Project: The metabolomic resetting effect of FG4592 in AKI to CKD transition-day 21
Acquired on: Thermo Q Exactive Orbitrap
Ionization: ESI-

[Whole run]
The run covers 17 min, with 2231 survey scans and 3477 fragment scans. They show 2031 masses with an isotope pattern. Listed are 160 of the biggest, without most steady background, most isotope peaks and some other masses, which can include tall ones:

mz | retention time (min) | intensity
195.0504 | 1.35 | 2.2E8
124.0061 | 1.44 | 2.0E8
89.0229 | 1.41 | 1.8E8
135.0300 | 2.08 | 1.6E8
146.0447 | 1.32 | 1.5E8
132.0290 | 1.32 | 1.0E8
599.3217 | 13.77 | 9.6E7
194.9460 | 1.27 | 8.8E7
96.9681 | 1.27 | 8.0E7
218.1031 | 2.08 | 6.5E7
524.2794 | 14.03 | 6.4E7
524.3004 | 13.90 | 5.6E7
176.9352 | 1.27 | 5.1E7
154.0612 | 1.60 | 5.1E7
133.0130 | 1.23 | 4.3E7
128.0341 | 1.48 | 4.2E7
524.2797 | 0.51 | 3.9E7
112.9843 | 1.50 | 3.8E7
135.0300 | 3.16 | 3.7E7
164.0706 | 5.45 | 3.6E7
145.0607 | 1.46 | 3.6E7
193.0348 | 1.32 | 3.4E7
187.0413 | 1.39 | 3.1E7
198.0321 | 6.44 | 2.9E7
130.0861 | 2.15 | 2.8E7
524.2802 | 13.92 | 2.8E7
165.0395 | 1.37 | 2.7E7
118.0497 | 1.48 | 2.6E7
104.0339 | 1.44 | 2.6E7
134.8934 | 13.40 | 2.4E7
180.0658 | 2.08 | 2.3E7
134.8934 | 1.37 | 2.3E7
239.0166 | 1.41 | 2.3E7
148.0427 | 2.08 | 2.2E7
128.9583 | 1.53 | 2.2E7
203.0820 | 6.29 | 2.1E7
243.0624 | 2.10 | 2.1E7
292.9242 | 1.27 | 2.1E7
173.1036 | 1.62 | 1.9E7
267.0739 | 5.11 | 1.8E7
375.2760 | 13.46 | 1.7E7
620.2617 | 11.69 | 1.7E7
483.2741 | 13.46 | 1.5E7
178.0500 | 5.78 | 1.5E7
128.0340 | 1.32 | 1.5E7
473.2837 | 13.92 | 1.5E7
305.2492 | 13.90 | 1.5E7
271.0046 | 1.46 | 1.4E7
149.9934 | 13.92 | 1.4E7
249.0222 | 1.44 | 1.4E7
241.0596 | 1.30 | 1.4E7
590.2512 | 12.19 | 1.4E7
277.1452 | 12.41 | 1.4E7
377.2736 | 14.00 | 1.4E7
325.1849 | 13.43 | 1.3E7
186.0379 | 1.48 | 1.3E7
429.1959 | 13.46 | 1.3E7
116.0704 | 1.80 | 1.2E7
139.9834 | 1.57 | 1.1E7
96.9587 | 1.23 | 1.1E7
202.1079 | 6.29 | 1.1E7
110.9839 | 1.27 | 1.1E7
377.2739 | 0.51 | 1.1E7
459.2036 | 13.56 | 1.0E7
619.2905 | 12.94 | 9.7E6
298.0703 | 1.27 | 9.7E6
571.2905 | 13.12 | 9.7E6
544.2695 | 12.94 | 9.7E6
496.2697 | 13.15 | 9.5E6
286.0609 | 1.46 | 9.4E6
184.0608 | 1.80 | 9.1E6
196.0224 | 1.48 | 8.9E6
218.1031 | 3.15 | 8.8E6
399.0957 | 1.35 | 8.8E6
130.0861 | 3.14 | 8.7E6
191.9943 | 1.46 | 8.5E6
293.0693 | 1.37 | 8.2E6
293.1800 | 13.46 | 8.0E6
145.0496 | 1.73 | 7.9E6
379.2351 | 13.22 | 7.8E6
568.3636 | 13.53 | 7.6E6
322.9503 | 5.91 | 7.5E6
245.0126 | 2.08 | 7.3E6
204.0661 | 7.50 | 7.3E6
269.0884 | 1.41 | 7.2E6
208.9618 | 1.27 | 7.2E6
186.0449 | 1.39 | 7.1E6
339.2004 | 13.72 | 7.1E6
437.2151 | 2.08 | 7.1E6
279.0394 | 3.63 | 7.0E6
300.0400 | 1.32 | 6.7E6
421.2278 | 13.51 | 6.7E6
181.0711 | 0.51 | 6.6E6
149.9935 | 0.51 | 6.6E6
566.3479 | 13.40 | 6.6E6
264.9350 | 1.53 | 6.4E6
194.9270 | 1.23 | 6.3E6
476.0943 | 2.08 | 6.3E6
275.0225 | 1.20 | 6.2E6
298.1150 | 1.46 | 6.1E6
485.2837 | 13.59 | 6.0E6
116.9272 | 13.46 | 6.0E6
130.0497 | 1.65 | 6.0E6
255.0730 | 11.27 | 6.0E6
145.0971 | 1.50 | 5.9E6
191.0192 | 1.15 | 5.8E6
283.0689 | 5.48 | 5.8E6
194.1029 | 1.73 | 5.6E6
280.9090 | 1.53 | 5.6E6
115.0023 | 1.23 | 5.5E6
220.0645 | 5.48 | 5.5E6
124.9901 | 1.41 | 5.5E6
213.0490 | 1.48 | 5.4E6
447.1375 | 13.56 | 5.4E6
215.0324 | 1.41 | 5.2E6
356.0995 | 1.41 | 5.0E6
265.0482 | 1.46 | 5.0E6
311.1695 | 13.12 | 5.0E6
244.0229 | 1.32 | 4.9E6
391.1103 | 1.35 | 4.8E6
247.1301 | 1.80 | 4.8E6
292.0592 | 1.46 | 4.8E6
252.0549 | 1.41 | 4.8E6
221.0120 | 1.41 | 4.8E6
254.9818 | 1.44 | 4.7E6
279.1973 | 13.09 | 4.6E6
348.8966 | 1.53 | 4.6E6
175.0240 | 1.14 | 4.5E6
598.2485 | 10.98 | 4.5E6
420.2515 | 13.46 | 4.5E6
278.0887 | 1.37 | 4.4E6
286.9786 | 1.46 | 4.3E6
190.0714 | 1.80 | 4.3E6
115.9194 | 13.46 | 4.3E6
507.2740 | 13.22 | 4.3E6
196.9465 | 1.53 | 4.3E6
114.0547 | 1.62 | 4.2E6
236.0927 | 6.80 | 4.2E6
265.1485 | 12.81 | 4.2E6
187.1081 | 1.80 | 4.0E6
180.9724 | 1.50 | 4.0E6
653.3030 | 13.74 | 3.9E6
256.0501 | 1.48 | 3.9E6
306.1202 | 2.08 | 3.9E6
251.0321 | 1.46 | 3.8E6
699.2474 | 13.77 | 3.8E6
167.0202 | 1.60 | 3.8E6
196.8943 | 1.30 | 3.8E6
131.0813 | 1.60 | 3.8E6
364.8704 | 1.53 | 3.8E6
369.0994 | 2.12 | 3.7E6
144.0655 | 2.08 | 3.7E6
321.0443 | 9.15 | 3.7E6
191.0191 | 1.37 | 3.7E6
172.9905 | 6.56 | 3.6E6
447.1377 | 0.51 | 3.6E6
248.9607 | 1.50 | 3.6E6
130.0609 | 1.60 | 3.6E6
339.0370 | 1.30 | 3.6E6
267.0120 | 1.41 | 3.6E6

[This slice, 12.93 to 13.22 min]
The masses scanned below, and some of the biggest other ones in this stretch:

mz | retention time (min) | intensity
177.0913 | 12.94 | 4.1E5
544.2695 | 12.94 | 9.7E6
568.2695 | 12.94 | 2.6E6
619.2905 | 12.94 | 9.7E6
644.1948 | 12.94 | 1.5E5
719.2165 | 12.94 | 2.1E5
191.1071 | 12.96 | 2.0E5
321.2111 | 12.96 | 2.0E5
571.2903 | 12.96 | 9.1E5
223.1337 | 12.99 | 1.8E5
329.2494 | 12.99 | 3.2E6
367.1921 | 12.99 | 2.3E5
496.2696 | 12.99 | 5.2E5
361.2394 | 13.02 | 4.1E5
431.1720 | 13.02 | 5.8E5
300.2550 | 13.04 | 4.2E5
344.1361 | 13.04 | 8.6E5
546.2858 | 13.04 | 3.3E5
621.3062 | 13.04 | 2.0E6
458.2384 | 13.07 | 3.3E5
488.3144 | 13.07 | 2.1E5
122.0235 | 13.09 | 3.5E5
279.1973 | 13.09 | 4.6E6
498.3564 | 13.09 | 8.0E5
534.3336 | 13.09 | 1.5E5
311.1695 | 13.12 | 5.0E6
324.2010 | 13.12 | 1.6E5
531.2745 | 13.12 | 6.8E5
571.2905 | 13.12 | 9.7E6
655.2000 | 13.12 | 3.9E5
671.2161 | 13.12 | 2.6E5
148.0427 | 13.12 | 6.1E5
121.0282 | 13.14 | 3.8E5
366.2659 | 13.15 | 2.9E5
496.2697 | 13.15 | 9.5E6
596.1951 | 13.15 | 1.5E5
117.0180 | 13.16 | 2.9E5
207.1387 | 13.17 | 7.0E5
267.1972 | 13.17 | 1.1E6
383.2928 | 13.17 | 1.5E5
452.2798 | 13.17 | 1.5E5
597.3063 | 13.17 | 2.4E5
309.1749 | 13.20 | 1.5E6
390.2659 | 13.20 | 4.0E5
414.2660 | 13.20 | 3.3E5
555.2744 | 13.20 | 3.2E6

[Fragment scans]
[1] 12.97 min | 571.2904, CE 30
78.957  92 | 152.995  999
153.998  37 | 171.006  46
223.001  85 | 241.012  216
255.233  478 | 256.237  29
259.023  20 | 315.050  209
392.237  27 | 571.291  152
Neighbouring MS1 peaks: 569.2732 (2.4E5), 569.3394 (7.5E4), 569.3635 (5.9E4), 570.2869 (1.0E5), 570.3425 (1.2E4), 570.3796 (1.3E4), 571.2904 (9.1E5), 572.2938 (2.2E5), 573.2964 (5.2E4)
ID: Composition C25H48O12P-; not identified further. Class: Glycerophospholipids.
Assigned peaks:
- 78.957 O3P-
- 152.995 C3H6O5P-

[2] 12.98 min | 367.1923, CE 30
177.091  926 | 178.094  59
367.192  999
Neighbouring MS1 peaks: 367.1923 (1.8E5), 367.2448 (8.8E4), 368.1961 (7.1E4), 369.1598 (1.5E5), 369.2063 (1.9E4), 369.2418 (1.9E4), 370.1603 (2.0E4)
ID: Best ion formula, uncertain: C23H27O4-.
Assigned peaks:
- 177.091 C11H13O2-
- 367.192 precursor

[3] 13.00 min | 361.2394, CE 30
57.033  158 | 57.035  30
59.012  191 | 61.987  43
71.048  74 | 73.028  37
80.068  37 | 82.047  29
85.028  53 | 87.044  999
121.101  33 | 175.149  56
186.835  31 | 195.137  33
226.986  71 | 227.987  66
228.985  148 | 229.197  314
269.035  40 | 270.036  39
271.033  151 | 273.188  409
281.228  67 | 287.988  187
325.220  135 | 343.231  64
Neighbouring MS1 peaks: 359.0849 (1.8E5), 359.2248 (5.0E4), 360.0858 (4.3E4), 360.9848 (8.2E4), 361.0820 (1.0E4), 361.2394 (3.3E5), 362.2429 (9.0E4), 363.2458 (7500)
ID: Neutral losses: C5H8O4 to 229.197. Fragments with one fitting formula: 87.044 C4H7O2-, 59.012 C2H3O2-, 57.033 C3H5O-. Ranked ion formulas (unconfirmed): C19H37O4S- 0.50.

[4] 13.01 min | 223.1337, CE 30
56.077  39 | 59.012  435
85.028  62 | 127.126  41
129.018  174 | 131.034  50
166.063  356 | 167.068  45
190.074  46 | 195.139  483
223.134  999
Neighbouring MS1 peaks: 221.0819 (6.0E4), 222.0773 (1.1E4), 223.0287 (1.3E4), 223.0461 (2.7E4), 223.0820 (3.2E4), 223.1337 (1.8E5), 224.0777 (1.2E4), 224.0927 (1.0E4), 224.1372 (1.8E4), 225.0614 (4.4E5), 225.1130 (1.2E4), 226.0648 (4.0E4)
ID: Neutral losses: CO to 195.139. Ranked ion formulas (unconfirmed): C13H19O3- 0.79. Top candidate: [M-H]- of C13H20O3. Assuming C13H19O3-: peaks explained: 195.139 C12H19O2-, 85.028 C4H5O2-, 59.012 C2H3O2-.

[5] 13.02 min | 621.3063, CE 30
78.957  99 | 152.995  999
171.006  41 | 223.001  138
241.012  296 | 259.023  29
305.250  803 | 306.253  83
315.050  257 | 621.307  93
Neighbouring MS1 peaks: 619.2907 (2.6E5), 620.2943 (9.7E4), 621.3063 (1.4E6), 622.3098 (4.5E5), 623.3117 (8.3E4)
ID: Composition C29H50O12P-; not identified further. Class: Glycerophospholipids.
Assigned peaks:
- 78.957 O3P-
- 152.995 C3H6O5P-
- 315.050 C16H11O7-

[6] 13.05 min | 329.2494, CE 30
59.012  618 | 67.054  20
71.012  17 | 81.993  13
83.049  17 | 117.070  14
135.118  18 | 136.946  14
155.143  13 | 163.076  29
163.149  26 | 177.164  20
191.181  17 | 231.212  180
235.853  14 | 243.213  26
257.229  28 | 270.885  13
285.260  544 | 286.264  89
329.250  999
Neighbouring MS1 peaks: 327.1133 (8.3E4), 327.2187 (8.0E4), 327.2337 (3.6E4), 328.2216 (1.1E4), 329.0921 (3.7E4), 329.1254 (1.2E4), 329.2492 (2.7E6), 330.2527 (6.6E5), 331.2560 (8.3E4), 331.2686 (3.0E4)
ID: Neutral losses: CO2 to 285.260. Fragments with one fitting formula: 59.012 C2H3O2-.

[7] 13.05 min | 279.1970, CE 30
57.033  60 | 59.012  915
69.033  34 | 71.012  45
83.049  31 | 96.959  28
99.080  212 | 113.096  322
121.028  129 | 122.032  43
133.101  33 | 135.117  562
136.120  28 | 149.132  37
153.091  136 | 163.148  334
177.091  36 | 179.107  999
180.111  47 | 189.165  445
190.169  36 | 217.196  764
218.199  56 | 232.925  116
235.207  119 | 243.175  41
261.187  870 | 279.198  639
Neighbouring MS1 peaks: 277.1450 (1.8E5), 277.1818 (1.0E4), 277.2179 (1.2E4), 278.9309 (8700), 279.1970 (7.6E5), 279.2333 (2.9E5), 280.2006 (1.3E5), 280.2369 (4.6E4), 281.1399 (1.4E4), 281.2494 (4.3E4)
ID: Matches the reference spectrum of FA 17:3;O: C17H28O3, ion [M-H]-. Compound class: fatty acid.
Assigned peaks:
- 59.012 C2H3O2-
- 113.096 C7H13O-
- 135.117 C10H15-
- 163.148 C12H19-
- 179.107 C11H15O2-
- 189.165 C14H21-
- 217.196 C16H25-
- 235.207 C16H27O-

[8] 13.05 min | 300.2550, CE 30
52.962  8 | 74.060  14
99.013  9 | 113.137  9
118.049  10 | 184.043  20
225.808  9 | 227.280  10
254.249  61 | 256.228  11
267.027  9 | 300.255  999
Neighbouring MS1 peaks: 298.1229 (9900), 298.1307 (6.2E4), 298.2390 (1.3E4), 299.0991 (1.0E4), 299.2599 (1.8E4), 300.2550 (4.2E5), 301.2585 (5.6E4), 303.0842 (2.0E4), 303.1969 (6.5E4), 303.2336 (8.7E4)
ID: Neutral losses: CH2O2 to 254.249. Fragments with one fitting formula: 118.049 C4H8NO3-, 74.060 C3H8NO-.

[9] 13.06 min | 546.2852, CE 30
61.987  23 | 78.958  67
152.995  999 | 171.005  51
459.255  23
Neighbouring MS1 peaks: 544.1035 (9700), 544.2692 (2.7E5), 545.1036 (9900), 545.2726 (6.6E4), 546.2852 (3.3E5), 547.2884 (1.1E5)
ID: Ranked ion formulas (unconfirmed): C26H45NO9P- 0.32. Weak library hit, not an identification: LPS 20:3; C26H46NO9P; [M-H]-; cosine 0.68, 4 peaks.

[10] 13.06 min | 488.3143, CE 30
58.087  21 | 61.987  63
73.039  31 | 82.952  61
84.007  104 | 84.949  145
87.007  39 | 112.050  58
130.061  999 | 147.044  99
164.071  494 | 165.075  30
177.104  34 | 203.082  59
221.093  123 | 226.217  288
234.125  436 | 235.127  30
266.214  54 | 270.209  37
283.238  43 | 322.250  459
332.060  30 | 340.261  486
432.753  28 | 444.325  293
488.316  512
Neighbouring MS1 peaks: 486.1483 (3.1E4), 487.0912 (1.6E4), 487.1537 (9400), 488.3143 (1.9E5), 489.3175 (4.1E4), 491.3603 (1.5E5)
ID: Neutral losses: CO2 to 444.325. Ranked ion formulas (unconfirmed): C32H42NO3- 0.66. Top candidate: [M-H]- of C32H43NO3. Assuming C32H42NO3-: fragment formulas: 444.325 C31H42NO-, 340.261 C23H34NO-, 322.250 C23H32N-, 283.238 C21H31-, 234.125 C17H16N-, 226.217 C14H28NO-, 221.093 C16H13O-, 164.071 C9H10NO2-, 147.044 C9H7O2-, 84.007 C3H2NO2-.

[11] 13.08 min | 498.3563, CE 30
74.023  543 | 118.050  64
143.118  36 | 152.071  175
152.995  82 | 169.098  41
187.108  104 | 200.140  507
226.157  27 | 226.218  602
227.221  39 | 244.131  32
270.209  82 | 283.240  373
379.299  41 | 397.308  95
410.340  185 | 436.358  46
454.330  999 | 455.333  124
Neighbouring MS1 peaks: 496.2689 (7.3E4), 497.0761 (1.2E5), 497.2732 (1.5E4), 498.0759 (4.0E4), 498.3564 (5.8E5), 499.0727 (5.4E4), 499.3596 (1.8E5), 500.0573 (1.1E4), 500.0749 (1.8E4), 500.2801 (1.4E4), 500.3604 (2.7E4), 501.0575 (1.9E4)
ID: Likely formula C26H49N3O6 ([M-H]-, ion C26H48N3O6-).
Assigned peaks:
- 74.023 C2H4NO2-
- 118.050 C4H8NO3-
- 152.071 C8H10NO2-
- 169.098 C8H13N2O2-
- 187.108 C8H15N2O3-
- 226.218 C14H28NO-
- 379.299 C20H43O6-

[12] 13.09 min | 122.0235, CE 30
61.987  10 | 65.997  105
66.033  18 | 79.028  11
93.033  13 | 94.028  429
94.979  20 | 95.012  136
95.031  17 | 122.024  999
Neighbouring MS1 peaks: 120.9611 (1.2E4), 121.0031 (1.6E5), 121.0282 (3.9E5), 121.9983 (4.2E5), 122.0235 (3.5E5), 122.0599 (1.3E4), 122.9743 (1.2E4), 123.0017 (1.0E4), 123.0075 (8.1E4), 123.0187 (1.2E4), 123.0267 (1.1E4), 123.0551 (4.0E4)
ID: Likely formula C6H5NO2 ([M-H]-, ion C6H4NO2-). The spectrum may be mixed.
Assigned peaks:
- 65.997 C3NO-
- 66.033 C4H4N-
- 94.028 C5H4NO-
- 95.012 C5H3O2-
- 122.024 precursor

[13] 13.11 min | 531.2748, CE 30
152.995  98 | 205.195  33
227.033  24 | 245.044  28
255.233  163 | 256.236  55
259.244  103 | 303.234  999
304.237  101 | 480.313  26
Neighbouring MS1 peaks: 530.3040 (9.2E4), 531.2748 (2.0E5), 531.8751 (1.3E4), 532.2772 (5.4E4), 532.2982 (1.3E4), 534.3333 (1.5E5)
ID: Formula C26H45O9P ([M-H]-), rings plus double bonds: 5. No structure assigned.
Assigned peaks:
- 152.995 C3H6O5P-

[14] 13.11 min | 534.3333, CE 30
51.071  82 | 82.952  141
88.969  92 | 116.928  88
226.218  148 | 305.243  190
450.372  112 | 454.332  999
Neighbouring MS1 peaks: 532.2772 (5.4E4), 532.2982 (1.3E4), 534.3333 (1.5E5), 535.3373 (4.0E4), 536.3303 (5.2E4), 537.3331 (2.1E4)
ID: Appears at about the same time as scan 11, and the two masses fit one molecule, C26H49N3O6, as [M-H]- there and [M+Cl]- here. That would make the ion C26H49ClN3O6-.

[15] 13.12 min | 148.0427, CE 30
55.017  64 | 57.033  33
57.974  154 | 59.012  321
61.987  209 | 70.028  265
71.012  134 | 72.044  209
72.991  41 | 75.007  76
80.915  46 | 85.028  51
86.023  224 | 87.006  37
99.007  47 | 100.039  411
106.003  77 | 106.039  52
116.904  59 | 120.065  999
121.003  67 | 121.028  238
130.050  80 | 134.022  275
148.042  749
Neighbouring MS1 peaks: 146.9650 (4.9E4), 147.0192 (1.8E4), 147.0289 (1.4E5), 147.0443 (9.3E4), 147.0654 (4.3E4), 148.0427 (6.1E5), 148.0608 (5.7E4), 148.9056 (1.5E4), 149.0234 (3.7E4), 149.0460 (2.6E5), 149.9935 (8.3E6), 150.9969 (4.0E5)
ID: Neutral losses: CH4S to 100.039. Fragments with one fitting formula: 86.023 C3H4NO2-, 72.044 C3H6NO-, 71.012 C3H3O2-, 70.028 C3H4NO-, 59.012 C2H3O2-, 55.017 C3H3O-.

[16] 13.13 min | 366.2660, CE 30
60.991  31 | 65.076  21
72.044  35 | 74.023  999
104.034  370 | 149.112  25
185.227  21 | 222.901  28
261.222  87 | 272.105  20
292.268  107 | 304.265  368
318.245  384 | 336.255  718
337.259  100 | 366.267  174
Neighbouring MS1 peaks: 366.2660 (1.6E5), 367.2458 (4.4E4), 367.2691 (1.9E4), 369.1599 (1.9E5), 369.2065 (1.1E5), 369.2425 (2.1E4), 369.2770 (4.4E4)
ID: Tentatively the lipid FA 18:2 amide of serine (C21H37NO4, [M-H]-).

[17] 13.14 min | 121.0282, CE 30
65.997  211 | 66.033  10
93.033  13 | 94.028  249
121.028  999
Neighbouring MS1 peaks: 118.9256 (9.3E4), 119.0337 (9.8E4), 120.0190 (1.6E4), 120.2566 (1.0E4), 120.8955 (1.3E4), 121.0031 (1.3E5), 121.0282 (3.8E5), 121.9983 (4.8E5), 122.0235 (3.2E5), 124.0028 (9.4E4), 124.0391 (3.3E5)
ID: Best ion formula, uncertain: C7H5O2-.

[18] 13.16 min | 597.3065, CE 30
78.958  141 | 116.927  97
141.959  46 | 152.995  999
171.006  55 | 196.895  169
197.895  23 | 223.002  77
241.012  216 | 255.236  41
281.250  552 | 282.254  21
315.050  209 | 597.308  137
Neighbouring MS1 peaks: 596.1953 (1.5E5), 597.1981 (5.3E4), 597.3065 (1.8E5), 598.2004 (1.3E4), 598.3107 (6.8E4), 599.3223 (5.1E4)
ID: Composition C27H50O12P-; not identified further. Class: Glycerophospholipids.
Assigned peaks:
- 78.958 O3P-
- 152.995 C3H6O5P-

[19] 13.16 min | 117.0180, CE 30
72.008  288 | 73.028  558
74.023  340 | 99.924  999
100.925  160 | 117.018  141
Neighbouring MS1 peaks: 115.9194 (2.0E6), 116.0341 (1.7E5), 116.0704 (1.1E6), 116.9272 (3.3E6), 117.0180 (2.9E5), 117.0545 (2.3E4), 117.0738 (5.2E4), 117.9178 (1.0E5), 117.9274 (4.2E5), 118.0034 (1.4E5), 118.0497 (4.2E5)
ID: Likely formula C4H6O4 ([M-H]-, ion C4H5O4-). The spectrum may be mixed.

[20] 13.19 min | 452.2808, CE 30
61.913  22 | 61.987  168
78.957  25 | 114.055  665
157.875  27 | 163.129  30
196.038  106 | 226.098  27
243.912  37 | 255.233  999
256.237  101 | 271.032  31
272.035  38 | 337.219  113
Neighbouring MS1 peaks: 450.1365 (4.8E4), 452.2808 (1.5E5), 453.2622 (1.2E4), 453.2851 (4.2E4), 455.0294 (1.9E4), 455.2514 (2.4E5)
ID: Composition C21H43NO7P-; not identified further.

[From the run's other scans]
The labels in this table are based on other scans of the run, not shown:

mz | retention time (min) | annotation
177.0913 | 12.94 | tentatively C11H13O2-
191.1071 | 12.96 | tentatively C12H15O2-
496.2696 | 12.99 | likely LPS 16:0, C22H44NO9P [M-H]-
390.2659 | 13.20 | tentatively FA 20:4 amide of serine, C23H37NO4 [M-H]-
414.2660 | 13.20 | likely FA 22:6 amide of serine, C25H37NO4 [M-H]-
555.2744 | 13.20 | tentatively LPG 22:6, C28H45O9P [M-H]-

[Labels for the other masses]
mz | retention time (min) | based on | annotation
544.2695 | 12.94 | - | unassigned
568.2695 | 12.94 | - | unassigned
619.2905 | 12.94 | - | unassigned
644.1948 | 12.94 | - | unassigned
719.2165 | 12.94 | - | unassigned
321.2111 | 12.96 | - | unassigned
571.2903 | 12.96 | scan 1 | C25H48O12P-
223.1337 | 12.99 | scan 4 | unassigned
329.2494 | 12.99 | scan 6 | unassigned
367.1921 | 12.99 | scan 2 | tentatively C23H27O4-
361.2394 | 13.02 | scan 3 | unassigned
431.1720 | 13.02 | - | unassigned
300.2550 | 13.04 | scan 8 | unassigned
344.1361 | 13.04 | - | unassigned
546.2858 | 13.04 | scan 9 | unassigned
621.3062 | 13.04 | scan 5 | C29H50O12P-
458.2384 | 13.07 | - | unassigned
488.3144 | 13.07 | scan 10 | unassigned
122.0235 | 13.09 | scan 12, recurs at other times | probably C6H5NO2 [M-H]- (the spectrum may be mixed) (perhaps background, or a peak's tail)
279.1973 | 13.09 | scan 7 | putatively FA 17:3;O, C17H28O3 [M-H]-
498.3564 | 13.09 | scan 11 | probably C26H49N3O6 [M-H]-
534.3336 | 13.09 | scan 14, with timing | probably [M+Cl]- of the molecule that gives 498.3564 (C26H49N3O6)
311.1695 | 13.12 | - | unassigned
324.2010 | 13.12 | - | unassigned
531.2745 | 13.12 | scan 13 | probably C26H45O9P [M-H]-
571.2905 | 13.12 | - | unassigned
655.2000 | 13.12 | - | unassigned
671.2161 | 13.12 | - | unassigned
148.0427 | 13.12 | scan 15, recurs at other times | unassigned (perhaps background, or a peak's tail)
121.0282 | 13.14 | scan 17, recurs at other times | tentatively C7H5O2- (perhaps background, or a peak's tail)
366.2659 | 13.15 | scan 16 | tentatively FA 18:2 amide of serine, C21H37NO4 [M-H]-
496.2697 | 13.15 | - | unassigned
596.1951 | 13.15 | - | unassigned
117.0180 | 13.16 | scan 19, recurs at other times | probably C4H6O4 [M-H]- (the spectrum may be mixed) (perhaps background, or a peak's tail)
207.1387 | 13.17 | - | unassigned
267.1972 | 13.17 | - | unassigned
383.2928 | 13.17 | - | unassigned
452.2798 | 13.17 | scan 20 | probably C21H43NO7P-
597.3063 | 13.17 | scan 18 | C27H50O12P-
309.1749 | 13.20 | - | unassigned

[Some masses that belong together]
- At 13.09 min, 2 masses probably come from one molecule, C26H49N3O6: 498.3564 [M-H]- and 534.3336 [M+Cl]-.